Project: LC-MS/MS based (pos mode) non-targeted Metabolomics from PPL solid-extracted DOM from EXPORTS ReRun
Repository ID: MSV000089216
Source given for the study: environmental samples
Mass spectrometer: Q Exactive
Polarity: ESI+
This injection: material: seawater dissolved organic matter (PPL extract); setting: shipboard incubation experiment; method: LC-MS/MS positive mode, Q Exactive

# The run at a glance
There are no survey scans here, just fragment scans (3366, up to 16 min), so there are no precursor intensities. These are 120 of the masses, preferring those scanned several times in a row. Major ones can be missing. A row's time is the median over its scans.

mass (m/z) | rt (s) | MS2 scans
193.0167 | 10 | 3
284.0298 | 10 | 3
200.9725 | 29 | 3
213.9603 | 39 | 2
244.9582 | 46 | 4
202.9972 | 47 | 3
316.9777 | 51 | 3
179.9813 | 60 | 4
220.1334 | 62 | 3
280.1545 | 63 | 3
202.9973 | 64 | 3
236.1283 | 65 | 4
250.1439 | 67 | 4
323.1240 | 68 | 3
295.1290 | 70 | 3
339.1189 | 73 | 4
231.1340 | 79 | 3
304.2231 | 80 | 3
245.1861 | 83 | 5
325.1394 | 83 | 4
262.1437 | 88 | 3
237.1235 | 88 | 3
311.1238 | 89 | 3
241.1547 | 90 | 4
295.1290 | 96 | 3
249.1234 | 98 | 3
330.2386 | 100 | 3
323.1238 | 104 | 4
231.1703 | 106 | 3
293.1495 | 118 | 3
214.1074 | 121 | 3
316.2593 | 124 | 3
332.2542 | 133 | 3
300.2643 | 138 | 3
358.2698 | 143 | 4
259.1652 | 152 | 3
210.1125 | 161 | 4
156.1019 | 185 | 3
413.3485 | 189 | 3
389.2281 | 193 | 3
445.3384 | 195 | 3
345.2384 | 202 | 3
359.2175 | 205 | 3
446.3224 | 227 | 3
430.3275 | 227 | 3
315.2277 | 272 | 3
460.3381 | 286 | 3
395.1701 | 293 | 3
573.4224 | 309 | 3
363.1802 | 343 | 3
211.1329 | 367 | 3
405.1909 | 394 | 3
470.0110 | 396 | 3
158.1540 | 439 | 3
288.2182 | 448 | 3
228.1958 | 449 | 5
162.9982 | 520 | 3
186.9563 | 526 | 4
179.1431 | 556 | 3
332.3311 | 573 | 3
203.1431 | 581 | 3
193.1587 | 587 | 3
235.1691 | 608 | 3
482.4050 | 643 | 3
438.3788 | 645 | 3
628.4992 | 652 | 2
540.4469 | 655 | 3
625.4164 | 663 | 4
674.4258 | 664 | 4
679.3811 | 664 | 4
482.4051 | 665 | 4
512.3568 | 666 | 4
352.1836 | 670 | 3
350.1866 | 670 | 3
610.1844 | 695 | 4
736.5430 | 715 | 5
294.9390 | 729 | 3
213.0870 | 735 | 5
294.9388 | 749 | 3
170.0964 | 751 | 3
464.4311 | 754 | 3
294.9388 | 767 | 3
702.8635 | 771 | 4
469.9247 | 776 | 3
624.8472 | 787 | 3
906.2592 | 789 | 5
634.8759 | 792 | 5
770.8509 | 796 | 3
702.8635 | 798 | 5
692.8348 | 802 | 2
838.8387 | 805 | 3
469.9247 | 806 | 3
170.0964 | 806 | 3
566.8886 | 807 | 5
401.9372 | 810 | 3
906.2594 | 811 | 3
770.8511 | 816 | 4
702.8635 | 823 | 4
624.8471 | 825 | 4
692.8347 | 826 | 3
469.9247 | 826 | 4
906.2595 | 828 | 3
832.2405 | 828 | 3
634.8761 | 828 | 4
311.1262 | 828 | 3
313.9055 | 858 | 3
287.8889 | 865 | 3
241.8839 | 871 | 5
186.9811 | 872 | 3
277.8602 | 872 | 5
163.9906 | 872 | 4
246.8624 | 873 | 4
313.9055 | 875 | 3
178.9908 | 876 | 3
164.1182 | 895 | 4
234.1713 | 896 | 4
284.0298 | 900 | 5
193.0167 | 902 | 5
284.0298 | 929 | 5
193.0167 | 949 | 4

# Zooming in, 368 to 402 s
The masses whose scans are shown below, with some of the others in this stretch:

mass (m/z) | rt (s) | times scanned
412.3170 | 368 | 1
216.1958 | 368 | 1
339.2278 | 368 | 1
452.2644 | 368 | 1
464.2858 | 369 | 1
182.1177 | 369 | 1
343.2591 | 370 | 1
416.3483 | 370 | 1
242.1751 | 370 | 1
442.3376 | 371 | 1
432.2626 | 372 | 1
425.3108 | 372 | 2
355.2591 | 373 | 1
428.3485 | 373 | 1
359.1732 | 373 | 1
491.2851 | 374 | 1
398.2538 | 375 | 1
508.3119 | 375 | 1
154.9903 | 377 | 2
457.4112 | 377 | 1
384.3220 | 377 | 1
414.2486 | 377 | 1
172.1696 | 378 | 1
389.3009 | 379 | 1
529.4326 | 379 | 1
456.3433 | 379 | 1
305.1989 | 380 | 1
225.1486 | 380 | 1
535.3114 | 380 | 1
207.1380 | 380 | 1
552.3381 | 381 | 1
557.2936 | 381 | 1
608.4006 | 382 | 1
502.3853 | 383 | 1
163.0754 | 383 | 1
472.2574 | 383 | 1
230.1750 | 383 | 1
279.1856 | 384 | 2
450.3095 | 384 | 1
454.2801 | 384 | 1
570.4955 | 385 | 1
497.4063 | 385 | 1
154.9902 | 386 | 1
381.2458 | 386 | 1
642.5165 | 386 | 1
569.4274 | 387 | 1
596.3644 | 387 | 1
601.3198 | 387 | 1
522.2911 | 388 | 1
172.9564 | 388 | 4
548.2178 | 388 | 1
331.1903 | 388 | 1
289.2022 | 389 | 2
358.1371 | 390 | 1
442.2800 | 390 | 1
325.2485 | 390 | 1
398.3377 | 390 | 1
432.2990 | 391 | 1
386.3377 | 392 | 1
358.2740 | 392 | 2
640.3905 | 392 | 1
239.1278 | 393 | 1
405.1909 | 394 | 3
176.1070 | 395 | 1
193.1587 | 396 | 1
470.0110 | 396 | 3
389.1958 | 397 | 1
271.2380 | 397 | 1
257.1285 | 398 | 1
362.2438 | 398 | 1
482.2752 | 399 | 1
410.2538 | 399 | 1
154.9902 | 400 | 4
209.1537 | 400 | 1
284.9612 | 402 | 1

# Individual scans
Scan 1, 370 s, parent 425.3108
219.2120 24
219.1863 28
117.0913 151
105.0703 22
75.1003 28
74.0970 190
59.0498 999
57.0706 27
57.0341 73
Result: [M+H]+ of C21H44O8; a weak lead is CC(O)COCC(C)OCC(C)OCC(C)OCC(C)OCC(C)OCC(C)O or something close to it. (p = 0.52). Class: Organooxygen compounds.
Peak assignments:
117.0913 = C6H13O2+
59.0498 = C3H7O+
57.0341 = C3H5O+

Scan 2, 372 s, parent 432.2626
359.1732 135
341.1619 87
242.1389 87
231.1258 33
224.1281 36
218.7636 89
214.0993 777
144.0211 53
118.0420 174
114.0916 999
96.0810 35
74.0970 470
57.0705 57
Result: Small ions: 114.0916 C6H12NO+, 74.0970 C4H12N+, 57.0705 C4H9+.

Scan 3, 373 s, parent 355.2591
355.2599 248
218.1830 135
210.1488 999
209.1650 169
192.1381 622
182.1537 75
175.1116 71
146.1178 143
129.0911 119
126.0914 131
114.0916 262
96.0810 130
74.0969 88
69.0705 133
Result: Ion C19H35N2O4+, likely [M+H]+ of C19H34N2O4; structure open. (p = 0.74).
Peak assignments:
355.2599 = C19H35N2O4+ precursor
210.1488 = C12H20NO2+
209.1650 = C12H21N2O+
192.1381 = C12H18NO+
182.1537 = C11H20NO+
175.1116 = C12H15O+
146.1178 = C7H16NO2+
129.0911 = C7H13O2+
126.0914 = C7H12NO+
114.0916 = C6H12NO+
96.0810 = C6H10N+
74.0969 = C4H12N+
69.0705 = C5H9+
Ranked candidates for C19H34N2O4 [M+H]+:
COC(=O)CCCCCNC(=O)CCCCCN1CCCCCC1=O (in silico): 0.10
none of these: 0.90

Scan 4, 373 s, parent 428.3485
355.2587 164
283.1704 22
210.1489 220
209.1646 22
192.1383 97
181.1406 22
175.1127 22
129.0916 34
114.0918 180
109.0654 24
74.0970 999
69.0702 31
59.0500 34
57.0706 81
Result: Small ions: 114.0918 C6H12NO+, 74.0970 C4H12N+. Tentative formulas, best first: C23H46N3O4+, score 0.49.

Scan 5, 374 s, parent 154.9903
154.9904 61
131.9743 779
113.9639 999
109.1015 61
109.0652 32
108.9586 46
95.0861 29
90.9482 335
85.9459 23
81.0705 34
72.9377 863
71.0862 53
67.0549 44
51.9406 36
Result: Reads as inorganic or metal-containing ion. (p = 0.80)

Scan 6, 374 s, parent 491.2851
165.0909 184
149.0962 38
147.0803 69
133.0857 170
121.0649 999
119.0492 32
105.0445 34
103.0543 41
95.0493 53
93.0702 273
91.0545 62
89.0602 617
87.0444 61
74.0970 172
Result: [M+H]+ of C24H42O10, probably OCCOCCOCCOCCOCCOCCOCCOCCOCCOc1ccccc1. (p = 0.73).
Peak assignments:
165.0909 = C10H13O2+ (*CCOCCOc1ccccc1)
147.0803 = C10H11O+
133.0857 = C6H13O3+ (*CCOCCOCCO)
121.0649 = C8H9O+ (*CCOc1ccccc1)
103.0543 = C8H7+
95.0493 = C6H7O+ (*Oc1ccccc1)
93.0702 = C7H9+
91.0545 = C7H7+
89.0602 = C4H9O2+ (*CCOCCO)
87.0444 = C4H7O2+
Ranked candidates for C24H42O10 [M+H]+:
OCCOCCOCCOCCOCCOCCOCCOCCOCCOc1ccccc1: 0.73
none of these: 0.27

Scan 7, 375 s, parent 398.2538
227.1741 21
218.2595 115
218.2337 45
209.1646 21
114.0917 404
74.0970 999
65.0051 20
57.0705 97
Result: Best ion formula, uncertain: C21H36NO6+. (p = 0.72).
Peak assignments:
114.0917 = C6H12NO+
74.0970 = C4H12N+
57.0705 = C4H9+

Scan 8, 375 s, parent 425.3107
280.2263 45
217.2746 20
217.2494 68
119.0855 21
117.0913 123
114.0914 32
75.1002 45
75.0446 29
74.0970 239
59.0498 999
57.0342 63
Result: [M+H]+ of C21H44O8; a weak lead is CC(O)COCC(C)OCC(C)OCC(C)OCC(C)OCC(C)OCC(C)O or something close to it. (p = 0.52). Class: Organooxygen compounds.
Peak assignments:
117.0913 = C6H13O2+
59.0498 = C3H7O+
57.0342 = C3H5O+

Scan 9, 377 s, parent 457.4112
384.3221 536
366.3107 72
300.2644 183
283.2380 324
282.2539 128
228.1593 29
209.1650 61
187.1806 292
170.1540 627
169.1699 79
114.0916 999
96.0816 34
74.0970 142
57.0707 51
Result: Best ion formula, uncertain: C25H53N4O3+. (p = 0.53).
Peak assignments:
384.3221 = C21H42N3O3+
300.2644 = C16H34N3O2+
283.2380 = C16H31N2O2+
282.2539 = C16H32N3O+
209.1650 = C12H21N2O+
187.1806 = C10H23N2O+
170.1540 = C10H20NO+
169.1699 = C10H21N2+
114.0916 = C6H12NO+
74.0970 = C4H12N+
57.0707 = C4H9+

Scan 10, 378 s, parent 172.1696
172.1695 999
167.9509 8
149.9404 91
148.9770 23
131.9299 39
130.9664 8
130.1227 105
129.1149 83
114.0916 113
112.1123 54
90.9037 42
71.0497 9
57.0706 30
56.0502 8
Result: Tentatively WS-23, CNC(=O)C(C)(C(C)C)C(C)C (C10H21NO, [M+H]+). (p = 0.53).
Peak assignments:
172.1695 = C10H22NO+ precursor
130.1227 = C7H16NO+
114.0916 = C6H12NO+
112.1123 = C7H14N+
71.0497 = C4H7O+
57.0706 = C4H9+
56.0502 = C3H6N+
Ranked candidates for C10H21NO [M+H]+:
WS-23, CNC(=O)C(C)(C(C)C)C(C)C: 0.53
none of these: 0.47

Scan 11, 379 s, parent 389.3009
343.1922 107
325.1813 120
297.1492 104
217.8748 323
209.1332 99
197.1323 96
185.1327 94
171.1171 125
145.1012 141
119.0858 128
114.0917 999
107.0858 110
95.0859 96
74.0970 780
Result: Small ions: 171.1171 C13H15+, 145.1012 C11H13+, 119.0858 C9H11+, 114.0917 C6H12NO+, 107.0858 C8H11+, 95.0859 C7H11+, 74.0970 C4H12N+.

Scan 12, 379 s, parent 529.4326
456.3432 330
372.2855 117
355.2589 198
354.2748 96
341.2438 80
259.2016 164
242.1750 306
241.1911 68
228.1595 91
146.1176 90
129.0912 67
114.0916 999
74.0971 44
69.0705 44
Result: Small ions: 146.1176 C7H16NO2+, 129.0912 C7H13O2+, 114.0916 C6H12NO+. Tentative formulas, best first: C28H57N4O5+, score 0.39.

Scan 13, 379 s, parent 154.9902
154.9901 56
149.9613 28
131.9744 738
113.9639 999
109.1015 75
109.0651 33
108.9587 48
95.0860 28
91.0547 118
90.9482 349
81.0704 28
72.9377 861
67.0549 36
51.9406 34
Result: Reads as inorganic or metal-containing ion. (p = 0.80)

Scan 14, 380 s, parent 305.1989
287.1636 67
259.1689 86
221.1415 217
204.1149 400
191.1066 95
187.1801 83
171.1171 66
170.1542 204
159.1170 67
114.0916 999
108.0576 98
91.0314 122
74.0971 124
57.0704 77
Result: Small ions: 171.1171 C13H15+, 170.1542 C10H20NO+, 159.1170 C12H15+, 114.0916 C6H12NO+, 57.0704 C4H9+.

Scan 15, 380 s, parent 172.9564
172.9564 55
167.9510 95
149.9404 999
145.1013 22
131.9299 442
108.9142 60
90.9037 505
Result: Reads as inorganic or metal-containing ion. (p = 0.80)

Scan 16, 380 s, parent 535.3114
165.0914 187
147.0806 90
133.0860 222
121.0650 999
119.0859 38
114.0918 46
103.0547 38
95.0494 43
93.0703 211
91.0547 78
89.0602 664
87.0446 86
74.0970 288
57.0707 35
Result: Tentatively OCCOCCOCCOCCOCCOCCOCCOCCOCCOCCOc1ccccc1 (C26H46O11, [M+H]+). (p = 0.70). Class: Phenol ethers.
Peak assignments:
165.0914 = C10H13O2+
147.0806 = C10H11O+
133.0860 = C6H13O3+
121.0650 = C8H9O+
95.0494 = C6H7O+
93.0703 = C7H9+
91.0547 = C7H7+
89.0602 = C4H9O2+
87.0446 = C4H7O2+
Ranked candidates for C26H46O11 [M+H]+:
OCCOCCOCCOCCOCCOCCOCCOCCOCCOCCOc1ccccc1: 0.70
none of these: 0.30

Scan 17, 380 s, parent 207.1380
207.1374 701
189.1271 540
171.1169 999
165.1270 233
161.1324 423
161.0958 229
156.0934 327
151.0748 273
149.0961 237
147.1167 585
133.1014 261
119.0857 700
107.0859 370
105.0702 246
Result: Ion C13H19O2+, likely [M+H]+ of C13H18O2; structure open. (p = 0.76).
Peak assignments:
207.1374 = C13H19O2+ precursor
189.1271 = C13H17O+
171.1169 = C13H15+
165.1270 = C11H17O+
161.1324 = C12H17+
161.0958 = C11H13O+
156.0934 = C12H12+•
151.0748 = C9H11O2+
149.0961 = C10H13O+
147.1167 = C11H15+
133.1014 = C10H13+
119.0857 = C9H11+
107.0859 = C8H11+
105.0702 = C8H9+

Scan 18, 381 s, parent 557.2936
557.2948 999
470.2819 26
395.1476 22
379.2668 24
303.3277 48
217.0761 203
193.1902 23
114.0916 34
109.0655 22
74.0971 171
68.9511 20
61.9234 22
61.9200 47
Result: Comes out with scan 16, and the two masses fit one molecule, C26H46O11, as [M+H]+ there and [M+Na]+ here. So this ion is probably C26H46NaO11+.

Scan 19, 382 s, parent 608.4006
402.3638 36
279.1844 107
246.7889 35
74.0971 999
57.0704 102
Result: Small ions: 74.0971 C4H12N+, 57.0704 C4H9+.

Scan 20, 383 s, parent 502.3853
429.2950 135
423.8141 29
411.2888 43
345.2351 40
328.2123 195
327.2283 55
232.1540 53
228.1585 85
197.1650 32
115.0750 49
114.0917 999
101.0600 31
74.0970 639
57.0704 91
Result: Small ions: 114.0917 C6H12NO+, 74.0970 C4H12N+, 57.0704 C4H9+. Tentative formulas, best first: C26H52N3O6+, score 0.32.

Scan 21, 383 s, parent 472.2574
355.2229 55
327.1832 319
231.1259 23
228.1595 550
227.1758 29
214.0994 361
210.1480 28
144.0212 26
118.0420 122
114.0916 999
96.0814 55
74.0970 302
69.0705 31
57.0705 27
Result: Small ions: 114.0916 C6H12NO+, 96.0814 C6H10N+, 74.0970 C4H12N+.

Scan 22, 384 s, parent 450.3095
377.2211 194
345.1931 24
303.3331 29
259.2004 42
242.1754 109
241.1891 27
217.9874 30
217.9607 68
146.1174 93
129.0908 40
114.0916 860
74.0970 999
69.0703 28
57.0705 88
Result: Small ions: 114.0916 C6H12NO+, 74.0970 C4H12N+.

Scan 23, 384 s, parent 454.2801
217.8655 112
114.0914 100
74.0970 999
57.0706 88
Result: Small ions: 114.0914 C6H12NO+, 74.0970 C4H12N+. Tentative formulas, best first: C24H40NO7+, score 0.51.

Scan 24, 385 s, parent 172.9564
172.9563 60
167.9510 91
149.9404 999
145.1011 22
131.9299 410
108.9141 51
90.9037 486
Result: Reads as inorganic or metal-containing ion. (p = 0.80)

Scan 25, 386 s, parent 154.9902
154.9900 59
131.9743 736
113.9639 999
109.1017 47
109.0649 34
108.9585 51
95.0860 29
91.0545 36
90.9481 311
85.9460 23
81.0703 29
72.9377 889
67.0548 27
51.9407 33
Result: Reads as inorganic or metal-containing ion. (p = 0.80)

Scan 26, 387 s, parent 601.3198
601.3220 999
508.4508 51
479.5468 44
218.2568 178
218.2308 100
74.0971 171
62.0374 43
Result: The ion is C28H50NaO12+. Another ion of the same compound would help confirm this.

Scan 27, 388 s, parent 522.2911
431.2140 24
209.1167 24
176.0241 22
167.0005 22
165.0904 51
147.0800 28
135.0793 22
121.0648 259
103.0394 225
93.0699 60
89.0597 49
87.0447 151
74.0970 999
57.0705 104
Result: Best ion formula, uncertain: C24H44NO11+. (p = 0.68).
Peak assignments:
165.0904 = C10H13O2+
121.0648 = C8H9O+
103.0394 = C4H7O3+
93.0699 = C7H9+
89.0597 = C4H9O2+
87.0447 = C4H7O2+
74.0970 = C4H12N+
57.0705 = C4H9+
Ranked candidates for C24H40O11 [M+NH4]+:
O=C(O)COCCOCCOCCOCCOCCOCCOCCOCCOc1ccccc1: 0.11
none of these: 0.89

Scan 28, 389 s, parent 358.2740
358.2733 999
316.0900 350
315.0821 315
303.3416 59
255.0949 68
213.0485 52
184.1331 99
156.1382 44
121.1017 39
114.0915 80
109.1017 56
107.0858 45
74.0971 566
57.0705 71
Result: The ion is C23H36NO2+. This scan alone may not settle the call. (p = 0.95).
Peak assignments:
358.2733 = C23H36NO2+ precursor
184.1331 = C10H18NO2+
156.1382 = C9H18NO+
121.1017 = C9H13+
114.0915 = C6H12NO+
109.1017 = C8H13+
107.0858 = C8H11+
74.0971 = C4H12N+
57.0705 = C4H9+

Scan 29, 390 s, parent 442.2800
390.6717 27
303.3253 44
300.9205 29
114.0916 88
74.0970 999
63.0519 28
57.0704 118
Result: Best ion formula, uncertain: C23H40NO7+. (p = 0.83).
Peak assignments:
114.0916 = C6H12NO+
74.0970 = C4H12N+
57.0704 = C4H9+

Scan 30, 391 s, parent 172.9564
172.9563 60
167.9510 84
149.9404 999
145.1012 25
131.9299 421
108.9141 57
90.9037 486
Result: Reads as inorganic or metal-containing ion. (p = 0.80)

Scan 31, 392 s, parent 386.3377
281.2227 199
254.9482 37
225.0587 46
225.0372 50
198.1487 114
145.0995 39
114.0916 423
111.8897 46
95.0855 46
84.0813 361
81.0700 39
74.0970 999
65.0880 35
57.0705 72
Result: Tentative formulas, best first: C21H44N3O3+, score 0.69. Top candidate: [M+H]+ of C21H43N3O3. Assuming C21H44N3O3+: assigned product ions: 198.1487 C11H20NO2+, 114.0916 C6H12NO+, 95.0855 C7H11+, 84.0813 C5H10N+, 74.0970 C4H12N+, 57.0705 C4H9+.

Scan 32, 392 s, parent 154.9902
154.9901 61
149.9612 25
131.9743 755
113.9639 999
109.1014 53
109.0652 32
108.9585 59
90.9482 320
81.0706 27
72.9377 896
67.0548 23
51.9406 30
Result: Reads as inorganic or metal-containing ion. (p = 0.80)

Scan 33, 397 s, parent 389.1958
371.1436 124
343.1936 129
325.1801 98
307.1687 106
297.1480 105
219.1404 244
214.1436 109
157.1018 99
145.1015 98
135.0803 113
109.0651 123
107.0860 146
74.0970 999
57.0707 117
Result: The ion is C22H29O6+. Some main peaks are unassigned, so the spectrum may be mixed.

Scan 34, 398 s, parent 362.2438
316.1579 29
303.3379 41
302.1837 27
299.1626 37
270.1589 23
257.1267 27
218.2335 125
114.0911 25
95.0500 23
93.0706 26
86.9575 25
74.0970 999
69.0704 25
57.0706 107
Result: Small ions: 74.0970 C4H12N+. Tentative formulas, best first: C20H32N3O3+, score 0.33.

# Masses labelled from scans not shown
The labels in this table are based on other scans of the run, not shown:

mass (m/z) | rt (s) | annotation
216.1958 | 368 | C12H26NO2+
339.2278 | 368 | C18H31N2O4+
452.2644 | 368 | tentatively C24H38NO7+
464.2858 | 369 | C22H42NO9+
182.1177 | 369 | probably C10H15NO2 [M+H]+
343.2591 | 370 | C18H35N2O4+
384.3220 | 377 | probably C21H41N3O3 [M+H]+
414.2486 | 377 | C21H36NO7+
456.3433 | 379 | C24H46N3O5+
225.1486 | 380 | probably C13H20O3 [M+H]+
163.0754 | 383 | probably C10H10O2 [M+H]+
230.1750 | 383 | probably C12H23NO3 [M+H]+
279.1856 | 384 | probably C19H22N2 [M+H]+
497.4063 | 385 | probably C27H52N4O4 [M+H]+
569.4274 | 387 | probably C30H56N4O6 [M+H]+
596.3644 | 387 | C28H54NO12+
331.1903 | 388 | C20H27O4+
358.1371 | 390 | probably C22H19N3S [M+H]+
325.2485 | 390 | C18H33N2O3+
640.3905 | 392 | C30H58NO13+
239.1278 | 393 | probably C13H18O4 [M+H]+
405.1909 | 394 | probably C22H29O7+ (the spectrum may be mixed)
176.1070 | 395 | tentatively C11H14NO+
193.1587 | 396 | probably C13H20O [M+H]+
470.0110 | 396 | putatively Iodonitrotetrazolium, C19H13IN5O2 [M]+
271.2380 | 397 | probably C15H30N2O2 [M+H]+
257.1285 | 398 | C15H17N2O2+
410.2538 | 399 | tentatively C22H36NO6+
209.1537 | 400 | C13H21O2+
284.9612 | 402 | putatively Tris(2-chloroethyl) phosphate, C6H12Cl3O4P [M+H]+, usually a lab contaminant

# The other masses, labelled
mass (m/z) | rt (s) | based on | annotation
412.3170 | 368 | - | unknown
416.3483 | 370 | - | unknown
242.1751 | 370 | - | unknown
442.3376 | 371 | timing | probably [M+NH4]+ of the molecule that gives 425.3108 (tentatively CC(O)COCC(C)OCC(C)OCC(C)OCC(C)OCC(C)OCC(C)O or an isomer), usually a lab contaminant
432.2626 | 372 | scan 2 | unknown
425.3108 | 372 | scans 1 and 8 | tentatively CC(O)COCC(C)OCC(C)OCC(C)OCC(C)OCC(C)OCC(C)O or an isomer, C21H44O8 [M+H]+, usually a lab contaminant
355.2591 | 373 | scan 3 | probably C19H34N2O4 [M+H]+
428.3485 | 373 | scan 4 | unknown
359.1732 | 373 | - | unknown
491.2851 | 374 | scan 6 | likely OCCOCCOCCOCCOCCOCCOCCOCCOCCOc1ccccc1, C24H42O10 [M+H]+, usually a lab contaminant
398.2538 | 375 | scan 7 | tentatively C21H36NO6+
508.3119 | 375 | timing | probably [M+NH4]+ of the molecule that gives 491.2851 (likely OCCOCCOCCOCCOCCOCCOCCOCCOCCOc1ccccc1), usually a lab contaminant
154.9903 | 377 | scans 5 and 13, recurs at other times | probably an inorganic or metal-containing ion (perhaps background, or a peak's tail)
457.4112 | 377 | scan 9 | tentatively C25H53N4O3+
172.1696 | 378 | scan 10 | tentatively WS-23, C10H21NO [M+H]+, usually a lab contaminant
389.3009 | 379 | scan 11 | unknown
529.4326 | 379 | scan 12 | unknown
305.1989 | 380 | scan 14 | unknown
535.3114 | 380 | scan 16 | tentatively OCCOCCOCCOCCOCCOCCOCCOCCOCCOCCOc1ccccc1, C26H46O11 [M+H]+, usually a lab contaminant
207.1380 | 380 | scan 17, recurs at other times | probably C13H18O2 [M+H]+ (perhaps background, or a peak's tail)
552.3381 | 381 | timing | probably [M+NH4]+ of the molecule that gives 535.3114 (tentatively OCCOCCOCCOCCOCCOCCOCCOCCOCCOCCOc1ccccc1), usually a lab contaminant
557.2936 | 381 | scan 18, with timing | probably [M+Na]+ of the molecule that gives 535.3114 (tentatively OCCOCCOCCOCCOCCOCCOCCOCCOCCOCCOc1ccccc1), usually a lab contaminant
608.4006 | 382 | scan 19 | unknown
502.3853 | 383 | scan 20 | unknown
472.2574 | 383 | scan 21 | unknown
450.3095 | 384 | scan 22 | unknown
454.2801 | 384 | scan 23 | unknown
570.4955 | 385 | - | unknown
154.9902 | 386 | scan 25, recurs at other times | probably an inorganic or metal-containing ion (perhaps background, or a peak's tail)
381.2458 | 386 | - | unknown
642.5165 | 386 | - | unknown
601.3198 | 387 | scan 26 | probably C28H50NaO12+
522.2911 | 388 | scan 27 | tentatively C24H44NO11+
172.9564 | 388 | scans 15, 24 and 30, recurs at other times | probably an inorganic or metal-containing ion (perhaps background, or a peak's tail)
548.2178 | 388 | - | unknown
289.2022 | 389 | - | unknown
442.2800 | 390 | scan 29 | tentatively C23H40NO7+
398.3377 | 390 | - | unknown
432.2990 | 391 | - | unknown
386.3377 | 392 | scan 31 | unknown
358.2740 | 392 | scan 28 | probably C23H36NO2+
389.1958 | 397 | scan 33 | probably C22H29O6+ (the spectrum may be mixed)
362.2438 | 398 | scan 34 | unknown
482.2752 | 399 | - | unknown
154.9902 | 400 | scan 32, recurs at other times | probably an inorganic or metal-containing ion (perhaps background, or a peak's tail)

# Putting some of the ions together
- At 372 s, 2 masses probably come from one molecule, tentatively CC(O)COCC(C)OCC(C)OCC(C)OCC(C)OCC(C)OCC(C)O or an isomer (C21H44O8), usually a lab contaminant: 425.3108 [M+H]+ and 442.3376 [M+NH4]+.
- At 374 s, 2 masses probably come from one molecule, likely OCCOCCOCCOCCOCCOCCOCCOCCOCCOc1ccccc1 (C24H42O10), usually a lab contaminant: 491.2851 [M+H]+ and 508.3119 [M+NH4]+.
- At 380 s, 3 masses probably come from one molecule, tentatively OCCOCCOCCOCCOCCOCCOCCOCCOCCOCCOc1ccccc1 (C26H46O11), usually a lab contaminant: 535.3114 [M+H]+, 557.2936 [M+Na]+ and 552.3381 [M+NH4]+.